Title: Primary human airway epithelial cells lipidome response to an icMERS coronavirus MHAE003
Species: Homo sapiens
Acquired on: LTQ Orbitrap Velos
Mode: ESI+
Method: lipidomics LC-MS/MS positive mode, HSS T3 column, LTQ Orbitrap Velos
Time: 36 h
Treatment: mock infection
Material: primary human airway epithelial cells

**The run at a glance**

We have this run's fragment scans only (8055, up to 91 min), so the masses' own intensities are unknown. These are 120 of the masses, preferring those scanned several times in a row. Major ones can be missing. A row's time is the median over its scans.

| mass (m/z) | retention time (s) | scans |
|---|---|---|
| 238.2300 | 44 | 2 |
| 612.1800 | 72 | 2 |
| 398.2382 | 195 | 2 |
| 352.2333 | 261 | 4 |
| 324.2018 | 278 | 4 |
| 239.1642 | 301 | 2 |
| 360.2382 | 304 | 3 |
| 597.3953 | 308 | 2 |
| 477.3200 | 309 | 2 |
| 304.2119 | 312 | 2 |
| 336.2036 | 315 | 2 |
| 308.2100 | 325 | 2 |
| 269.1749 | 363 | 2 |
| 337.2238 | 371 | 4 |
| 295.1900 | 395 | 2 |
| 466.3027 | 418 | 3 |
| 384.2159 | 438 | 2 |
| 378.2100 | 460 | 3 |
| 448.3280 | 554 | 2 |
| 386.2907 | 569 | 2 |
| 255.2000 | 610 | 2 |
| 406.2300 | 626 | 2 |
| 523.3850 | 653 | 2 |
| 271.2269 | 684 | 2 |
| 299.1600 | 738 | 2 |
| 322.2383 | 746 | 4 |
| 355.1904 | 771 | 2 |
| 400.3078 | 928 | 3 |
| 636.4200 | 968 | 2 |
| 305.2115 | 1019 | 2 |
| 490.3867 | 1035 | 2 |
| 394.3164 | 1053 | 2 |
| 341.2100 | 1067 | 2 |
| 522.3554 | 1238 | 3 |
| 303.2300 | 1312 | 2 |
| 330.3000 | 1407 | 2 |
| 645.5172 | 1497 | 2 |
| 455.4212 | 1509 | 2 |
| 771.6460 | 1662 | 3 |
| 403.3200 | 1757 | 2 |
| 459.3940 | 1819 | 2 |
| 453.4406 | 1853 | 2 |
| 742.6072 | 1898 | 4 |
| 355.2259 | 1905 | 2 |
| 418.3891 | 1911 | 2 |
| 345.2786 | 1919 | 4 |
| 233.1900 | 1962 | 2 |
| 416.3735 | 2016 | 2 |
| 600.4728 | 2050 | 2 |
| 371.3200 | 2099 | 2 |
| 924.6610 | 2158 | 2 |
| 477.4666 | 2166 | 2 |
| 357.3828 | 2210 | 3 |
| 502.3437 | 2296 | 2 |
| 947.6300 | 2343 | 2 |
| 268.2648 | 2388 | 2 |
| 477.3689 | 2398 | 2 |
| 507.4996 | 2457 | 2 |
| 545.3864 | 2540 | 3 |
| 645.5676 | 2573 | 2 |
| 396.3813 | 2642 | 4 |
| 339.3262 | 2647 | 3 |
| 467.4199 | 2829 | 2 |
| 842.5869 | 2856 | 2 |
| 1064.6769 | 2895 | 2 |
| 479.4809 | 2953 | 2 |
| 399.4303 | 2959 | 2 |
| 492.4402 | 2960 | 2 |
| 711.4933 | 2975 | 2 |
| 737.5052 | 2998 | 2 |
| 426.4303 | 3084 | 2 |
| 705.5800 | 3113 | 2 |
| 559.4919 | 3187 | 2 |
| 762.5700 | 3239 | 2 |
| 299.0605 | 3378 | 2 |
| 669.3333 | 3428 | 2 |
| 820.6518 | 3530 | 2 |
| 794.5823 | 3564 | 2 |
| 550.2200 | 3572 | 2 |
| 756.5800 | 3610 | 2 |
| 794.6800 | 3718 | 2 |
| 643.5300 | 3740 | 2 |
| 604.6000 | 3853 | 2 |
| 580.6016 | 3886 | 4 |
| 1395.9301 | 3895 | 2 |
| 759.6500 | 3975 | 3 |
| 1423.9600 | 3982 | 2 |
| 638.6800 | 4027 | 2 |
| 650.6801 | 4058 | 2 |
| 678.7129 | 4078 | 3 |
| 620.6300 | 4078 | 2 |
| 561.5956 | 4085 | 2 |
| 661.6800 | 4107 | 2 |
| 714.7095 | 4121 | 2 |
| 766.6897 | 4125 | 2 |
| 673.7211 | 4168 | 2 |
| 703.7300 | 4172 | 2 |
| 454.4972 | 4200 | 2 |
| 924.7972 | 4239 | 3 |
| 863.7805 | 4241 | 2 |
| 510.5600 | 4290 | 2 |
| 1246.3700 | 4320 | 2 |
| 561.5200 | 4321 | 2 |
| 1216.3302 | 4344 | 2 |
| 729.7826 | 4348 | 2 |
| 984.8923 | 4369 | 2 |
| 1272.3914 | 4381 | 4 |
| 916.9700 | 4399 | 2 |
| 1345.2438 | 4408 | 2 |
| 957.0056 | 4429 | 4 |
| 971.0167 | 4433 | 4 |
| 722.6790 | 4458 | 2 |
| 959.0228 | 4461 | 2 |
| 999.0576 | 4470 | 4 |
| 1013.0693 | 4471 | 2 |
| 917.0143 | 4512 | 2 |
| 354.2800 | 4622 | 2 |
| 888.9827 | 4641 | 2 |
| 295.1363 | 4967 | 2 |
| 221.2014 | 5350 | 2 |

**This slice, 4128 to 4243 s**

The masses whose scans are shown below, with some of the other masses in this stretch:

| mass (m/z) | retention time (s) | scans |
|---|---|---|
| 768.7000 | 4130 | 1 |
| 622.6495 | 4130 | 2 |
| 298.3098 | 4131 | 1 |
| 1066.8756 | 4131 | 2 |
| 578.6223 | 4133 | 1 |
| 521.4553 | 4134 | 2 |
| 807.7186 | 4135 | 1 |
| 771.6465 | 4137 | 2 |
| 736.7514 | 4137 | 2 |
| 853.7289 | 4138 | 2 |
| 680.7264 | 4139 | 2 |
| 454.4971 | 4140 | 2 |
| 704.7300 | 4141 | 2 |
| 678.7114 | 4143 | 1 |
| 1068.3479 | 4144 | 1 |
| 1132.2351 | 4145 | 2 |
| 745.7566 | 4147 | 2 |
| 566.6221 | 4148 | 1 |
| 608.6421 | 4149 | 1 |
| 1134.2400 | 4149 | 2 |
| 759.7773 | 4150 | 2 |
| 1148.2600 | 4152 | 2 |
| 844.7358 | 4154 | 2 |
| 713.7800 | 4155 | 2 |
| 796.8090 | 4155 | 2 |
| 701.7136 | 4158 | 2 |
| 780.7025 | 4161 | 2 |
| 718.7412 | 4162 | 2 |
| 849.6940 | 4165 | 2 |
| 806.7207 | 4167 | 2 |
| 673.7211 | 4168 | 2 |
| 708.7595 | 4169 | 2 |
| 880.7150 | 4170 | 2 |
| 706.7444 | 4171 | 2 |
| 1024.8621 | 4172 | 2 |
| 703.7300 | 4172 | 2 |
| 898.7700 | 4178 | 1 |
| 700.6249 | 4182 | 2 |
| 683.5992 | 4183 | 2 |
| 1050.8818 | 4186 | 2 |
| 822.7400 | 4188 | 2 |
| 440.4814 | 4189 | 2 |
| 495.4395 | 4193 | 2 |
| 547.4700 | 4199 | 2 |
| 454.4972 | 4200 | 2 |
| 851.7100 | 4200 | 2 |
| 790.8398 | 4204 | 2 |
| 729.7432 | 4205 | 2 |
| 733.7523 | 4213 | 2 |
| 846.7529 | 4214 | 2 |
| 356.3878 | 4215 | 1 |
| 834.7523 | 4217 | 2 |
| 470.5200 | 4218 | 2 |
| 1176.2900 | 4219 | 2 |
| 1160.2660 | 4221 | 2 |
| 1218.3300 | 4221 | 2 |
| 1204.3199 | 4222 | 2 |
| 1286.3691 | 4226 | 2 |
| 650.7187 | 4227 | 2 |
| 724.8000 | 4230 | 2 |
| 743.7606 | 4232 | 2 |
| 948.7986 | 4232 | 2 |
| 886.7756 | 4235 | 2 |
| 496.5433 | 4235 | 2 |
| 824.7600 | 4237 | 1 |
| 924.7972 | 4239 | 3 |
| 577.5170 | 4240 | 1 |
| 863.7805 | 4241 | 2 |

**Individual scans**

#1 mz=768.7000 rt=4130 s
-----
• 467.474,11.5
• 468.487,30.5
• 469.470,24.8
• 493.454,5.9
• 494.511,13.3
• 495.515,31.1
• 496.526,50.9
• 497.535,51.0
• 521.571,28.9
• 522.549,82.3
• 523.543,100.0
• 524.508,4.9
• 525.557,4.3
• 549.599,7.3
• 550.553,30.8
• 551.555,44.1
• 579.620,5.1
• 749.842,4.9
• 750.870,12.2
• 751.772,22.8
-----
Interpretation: Best ion formula, uncertain: C47H92NO6+. What was isolated is the M+2 isotope of that ion.

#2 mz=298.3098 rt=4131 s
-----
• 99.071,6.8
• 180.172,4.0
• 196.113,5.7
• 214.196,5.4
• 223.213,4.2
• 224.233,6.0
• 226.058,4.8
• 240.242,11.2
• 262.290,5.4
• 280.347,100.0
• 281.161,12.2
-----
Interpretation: Composition C19H40NO+; not identified further.

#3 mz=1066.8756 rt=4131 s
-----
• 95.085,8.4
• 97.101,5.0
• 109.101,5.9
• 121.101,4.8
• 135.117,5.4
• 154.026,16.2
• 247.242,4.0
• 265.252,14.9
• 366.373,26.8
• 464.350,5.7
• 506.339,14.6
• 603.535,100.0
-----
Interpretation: Small ions: 135.117 C10H15+, 109.101 C8H13+, 97.101 C7H13+, 95.085 C7H11+.

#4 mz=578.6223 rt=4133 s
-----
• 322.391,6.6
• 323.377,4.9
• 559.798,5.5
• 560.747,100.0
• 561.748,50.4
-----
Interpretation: Best ion formula, uncertain: C39H80NO+.

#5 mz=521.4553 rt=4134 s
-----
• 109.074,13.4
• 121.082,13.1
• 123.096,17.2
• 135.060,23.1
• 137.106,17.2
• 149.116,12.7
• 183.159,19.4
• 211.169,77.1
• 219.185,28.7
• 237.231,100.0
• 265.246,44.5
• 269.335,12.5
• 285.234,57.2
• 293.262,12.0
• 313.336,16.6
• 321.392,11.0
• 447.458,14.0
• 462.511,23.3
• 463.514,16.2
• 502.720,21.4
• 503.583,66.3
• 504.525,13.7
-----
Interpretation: Best ion formula, uncertain: C33H61O4+.

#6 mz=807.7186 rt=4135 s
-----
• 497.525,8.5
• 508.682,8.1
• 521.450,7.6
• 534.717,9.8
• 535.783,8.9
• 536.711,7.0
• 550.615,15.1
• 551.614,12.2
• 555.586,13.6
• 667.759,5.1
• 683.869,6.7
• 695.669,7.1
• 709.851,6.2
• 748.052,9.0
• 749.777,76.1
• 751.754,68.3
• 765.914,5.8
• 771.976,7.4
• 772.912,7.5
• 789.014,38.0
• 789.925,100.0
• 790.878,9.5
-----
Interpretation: Best ion formula, uncertain: C49H95N2O6+. Another ion of the same compound would help confirm this.

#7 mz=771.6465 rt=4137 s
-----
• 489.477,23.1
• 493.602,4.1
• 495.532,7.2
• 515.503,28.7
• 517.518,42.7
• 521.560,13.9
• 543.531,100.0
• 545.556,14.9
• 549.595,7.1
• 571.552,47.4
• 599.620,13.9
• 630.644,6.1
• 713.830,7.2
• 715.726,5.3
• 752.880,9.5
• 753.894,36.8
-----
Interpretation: Composition C47H88NaO6+; not identified further. A better scan would help confirm this.

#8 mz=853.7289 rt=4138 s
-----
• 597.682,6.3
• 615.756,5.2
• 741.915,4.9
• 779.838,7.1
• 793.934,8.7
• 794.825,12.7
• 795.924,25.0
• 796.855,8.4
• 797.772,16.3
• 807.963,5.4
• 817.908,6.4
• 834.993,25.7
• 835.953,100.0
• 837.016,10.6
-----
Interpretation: Best ion formula, uncertain: C55H97O6+. A better scan would help confirm this.

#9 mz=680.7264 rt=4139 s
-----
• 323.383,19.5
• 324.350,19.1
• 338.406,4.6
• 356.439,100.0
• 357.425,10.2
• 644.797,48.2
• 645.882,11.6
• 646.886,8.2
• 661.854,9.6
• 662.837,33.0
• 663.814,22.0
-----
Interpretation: Likely inorganic or metal-containing ion. A better scan would help confirm this.

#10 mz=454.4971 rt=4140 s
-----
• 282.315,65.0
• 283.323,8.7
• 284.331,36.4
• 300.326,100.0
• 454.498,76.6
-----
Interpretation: Likely formula C30H64NO ([M]+, ion C30H64NO+).
Peak formulas, by exact mass: 282.315 C19H40N+; 284.331 C19H42N+; 300.326 C19H42NO+; 454.498 precursor

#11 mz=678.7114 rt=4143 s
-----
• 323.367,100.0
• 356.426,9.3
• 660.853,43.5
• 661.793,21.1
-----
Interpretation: Best ion formula, uncertain: C45H92NO2+.
Peak formulas, by exact mass: 323.367 C23H47+
Chance of each structure for C45H88O2 [M+NH4]+: tricosyl docos-13-enoate, CCCCCCCCC=CCCCCCCCCCCCC(=O)OCCCCCCCCCCCCCCCCCCCCCCC: 0.12; 20-methyldocosyl (E)-docos-13-enoate, CCCCCCCCC=CCCCCCCCCCCCC(=O)OCCCCCCCCCCCCCCCCCCCC(C)CC: 0.06; 28-methyltriacontyl (Z)-tetradec-9-enoate, CCCCC=CCCCCCCCC(=O)OCCCCCCCCCCCCCCCCCCCCCCCCCCCC(C)CC: 0.05; something else: 0.77

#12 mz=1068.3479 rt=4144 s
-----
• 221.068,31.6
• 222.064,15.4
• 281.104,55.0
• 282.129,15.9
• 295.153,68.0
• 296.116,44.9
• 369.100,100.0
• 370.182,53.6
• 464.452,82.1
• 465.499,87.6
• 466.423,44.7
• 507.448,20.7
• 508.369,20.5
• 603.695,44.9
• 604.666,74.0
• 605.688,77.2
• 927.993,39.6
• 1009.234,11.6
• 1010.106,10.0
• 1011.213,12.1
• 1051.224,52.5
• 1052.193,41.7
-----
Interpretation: Likely siloxane background ion. A better scan would help confirm this.

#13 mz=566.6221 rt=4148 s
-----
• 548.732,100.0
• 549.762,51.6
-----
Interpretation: Likely inorganic or metal-containing ion. A better scan would help confirm this.

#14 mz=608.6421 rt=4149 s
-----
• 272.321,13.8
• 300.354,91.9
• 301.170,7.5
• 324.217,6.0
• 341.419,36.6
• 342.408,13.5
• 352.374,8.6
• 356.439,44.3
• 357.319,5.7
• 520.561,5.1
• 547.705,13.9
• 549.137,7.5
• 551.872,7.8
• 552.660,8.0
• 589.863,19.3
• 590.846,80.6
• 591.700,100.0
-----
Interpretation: Likely inorganic or metal-containing ion. A better scan would help confirm this.

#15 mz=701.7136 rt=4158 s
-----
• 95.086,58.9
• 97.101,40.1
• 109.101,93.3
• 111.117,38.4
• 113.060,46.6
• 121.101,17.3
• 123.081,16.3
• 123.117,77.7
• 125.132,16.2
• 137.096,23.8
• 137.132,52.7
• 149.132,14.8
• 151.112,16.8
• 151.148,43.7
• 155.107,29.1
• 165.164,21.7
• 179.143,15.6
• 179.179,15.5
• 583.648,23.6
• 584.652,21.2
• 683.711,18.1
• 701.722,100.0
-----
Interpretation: Small ions: 165.164 C12H21+, 151.148 C11H19+, 149.132 C11H17+, 137.132 C10H17+, 125.132 C9H17+, 123.117 C9H15+, 121.101 C9H13+, 111.117 C8H15+, 109.101 C8H13+, 97.101 C7H13+, 95.086 C7H11+. Candidate ion formulas, none certain: C48H93O2+ 0.43.

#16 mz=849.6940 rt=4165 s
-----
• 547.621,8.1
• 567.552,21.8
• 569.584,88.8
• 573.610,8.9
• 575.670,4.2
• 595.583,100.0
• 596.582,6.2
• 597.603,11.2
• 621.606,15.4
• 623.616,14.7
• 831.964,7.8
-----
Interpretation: Best ion formula, uncertain: C53H94NaO6+.
Peak formulas, by exact mass: 567.552 C40H71O+; 569.584 C37H77O3+; 595.583 C42H75O+; 623.616 C44H79O+

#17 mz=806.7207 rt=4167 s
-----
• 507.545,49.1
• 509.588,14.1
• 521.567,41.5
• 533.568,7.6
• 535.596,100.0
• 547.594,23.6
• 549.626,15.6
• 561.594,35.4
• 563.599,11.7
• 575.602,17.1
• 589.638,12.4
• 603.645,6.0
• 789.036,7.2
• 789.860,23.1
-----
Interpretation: Composition C50H96NO6+; not identified further. A better scan would help confirm this.

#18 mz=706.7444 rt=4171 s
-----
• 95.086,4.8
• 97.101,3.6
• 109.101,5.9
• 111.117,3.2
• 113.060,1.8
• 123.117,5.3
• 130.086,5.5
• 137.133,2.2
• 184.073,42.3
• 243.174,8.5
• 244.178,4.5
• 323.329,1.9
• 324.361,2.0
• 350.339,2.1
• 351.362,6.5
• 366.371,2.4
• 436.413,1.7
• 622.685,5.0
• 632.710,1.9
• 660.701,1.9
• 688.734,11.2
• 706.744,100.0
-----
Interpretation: Neutral losses: H2O to 688.734. Small ions: 137.133 C10H17+, 123.117 C9H15+, 111.117 C8H15+, 109.101 C8H13+, 97.101 C7H13+, 95.086 C7H11+.

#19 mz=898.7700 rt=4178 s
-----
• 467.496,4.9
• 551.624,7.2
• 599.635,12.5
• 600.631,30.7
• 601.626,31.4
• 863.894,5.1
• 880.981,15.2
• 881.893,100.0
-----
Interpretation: Best ion formula, uncertain: C57H102NO6+. What was isolated is the M+2 isotope of that ion.

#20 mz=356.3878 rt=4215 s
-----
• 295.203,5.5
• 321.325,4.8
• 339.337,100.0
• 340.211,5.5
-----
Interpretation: Best ion formula, uncertain: C23H50NO+.

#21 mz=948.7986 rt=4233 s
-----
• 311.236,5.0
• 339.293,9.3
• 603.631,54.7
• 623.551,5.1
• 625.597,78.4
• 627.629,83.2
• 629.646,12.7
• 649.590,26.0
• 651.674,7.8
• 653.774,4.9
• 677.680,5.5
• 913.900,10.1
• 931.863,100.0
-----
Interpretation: Best ion formula, uncertain: C61H106NO6+.
Peak formulas, by exact mass: 311.236 C22H31O+; 627.629 C40H83O4+; 649.590 C45H77O2+; 677.680 C45H89O3+

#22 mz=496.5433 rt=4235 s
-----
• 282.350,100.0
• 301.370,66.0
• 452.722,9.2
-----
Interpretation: Composition C33H70NO+; not identified further. A better scan would help confirm this.

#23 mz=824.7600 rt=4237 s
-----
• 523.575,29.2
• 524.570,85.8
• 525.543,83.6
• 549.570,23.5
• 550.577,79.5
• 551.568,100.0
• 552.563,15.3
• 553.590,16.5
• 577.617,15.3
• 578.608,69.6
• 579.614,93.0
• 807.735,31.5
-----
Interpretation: Best ion formula, uncertain: C51H100NO6+. What was isolated is the M+2 isotope of that ion.

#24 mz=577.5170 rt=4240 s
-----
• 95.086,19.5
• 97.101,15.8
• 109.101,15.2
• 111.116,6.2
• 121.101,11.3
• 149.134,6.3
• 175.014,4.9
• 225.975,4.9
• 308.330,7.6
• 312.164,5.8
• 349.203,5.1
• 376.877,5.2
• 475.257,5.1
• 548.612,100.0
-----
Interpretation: Composition C37H69O4+; not identified further. A better scan would help confirm this.

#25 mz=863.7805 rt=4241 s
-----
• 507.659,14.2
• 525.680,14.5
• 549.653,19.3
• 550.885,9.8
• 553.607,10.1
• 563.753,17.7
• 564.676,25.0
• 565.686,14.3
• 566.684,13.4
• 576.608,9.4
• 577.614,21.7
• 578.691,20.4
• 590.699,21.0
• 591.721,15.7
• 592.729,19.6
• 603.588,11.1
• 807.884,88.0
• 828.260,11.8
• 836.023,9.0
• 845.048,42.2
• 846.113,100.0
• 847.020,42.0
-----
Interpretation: Best ion formula, uncertain: C53H103N2O6+. Another ion of the same compound would help confirm this.

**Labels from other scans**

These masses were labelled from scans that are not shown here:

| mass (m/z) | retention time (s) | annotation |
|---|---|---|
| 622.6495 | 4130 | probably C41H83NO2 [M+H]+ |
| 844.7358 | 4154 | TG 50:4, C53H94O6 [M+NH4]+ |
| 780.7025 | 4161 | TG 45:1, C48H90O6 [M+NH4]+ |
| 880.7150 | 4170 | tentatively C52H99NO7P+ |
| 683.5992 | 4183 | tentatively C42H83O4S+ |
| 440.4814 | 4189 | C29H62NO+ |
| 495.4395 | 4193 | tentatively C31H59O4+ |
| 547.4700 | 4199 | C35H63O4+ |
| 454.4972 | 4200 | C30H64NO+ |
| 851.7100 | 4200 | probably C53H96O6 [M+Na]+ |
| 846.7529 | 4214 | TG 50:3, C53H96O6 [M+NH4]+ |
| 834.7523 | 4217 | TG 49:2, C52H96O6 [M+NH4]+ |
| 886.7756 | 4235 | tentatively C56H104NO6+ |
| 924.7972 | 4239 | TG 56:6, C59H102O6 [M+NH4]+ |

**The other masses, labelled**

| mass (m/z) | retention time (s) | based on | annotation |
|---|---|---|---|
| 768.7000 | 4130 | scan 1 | perhaps an isotope peak of C47H92NO6+ |
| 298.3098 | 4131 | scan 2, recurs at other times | probably C19H40NO+ (perhaps background, or a peak's tail) |
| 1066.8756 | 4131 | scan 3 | unassigned |
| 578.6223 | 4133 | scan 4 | tentatively C39H80NO+ |
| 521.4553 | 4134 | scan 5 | tentatively C33H61O4+ |
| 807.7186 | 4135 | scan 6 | tentatively C49H95N2O6+ |
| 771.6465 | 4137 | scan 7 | probably C47H88NaO6+ |
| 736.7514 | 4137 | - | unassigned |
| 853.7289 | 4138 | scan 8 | tentatively C55H97O6+ |
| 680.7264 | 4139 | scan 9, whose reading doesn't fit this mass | unassigned |
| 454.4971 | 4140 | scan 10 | probably C30H64NO [M]+ |
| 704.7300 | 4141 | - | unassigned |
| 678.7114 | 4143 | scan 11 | tentatively C45H92NO2+ |
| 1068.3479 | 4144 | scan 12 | probably a siloxane background ion |
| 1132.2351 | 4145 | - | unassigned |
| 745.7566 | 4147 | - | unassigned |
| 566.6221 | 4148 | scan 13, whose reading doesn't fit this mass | unassigned |
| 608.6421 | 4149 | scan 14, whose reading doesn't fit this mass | unassigned |
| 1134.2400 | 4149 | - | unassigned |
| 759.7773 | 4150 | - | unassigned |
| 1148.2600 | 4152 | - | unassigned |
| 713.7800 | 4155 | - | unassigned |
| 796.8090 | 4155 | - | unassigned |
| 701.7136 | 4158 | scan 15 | unassigned |
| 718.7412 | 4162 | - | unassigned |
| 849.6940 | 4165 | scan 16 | tentatively C53H94NaO6+ |
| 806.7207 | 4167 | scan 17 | probably C50H96NO6+ |
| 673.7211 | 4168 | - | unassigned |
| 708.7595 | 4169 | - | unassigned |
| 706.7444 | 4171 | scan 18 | unassigned |
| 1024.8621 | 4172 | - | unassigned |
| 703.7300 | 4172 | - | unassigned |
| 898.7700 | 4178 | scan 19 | perhaps an isotope peak of C57H102NO6+ |
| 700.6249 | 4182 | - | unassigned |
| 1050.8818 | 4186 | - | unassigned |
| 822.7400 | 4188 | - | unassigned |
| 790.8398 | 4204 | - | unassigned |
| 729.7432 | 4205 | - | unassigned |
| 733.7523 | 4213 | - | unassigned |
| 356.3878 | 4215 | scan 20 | tentatively C23H50NO+ |
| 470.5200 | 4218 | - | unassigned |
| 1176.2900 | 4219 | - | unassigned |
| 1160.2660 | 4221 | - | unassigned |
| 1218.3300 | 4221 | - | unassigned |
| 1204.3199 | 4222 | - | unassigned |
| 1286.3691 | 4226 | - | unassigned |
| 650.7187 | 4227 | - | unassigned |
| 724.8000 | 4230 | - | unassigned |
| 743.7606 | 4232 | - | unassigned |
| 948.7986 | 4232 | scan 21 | tentatively C61H106NO6+ |
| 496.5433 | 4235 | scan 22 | probably C33H70NO+ |
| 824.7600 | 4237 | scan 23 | perhaps an isotope peak of C51H100NO6+ |
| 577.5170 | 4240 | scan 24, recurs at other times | probably C37H69O4+ (perhaps background, or a peak's tail) |
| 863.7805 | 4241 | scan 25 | tentatively C53H103N2O6+ |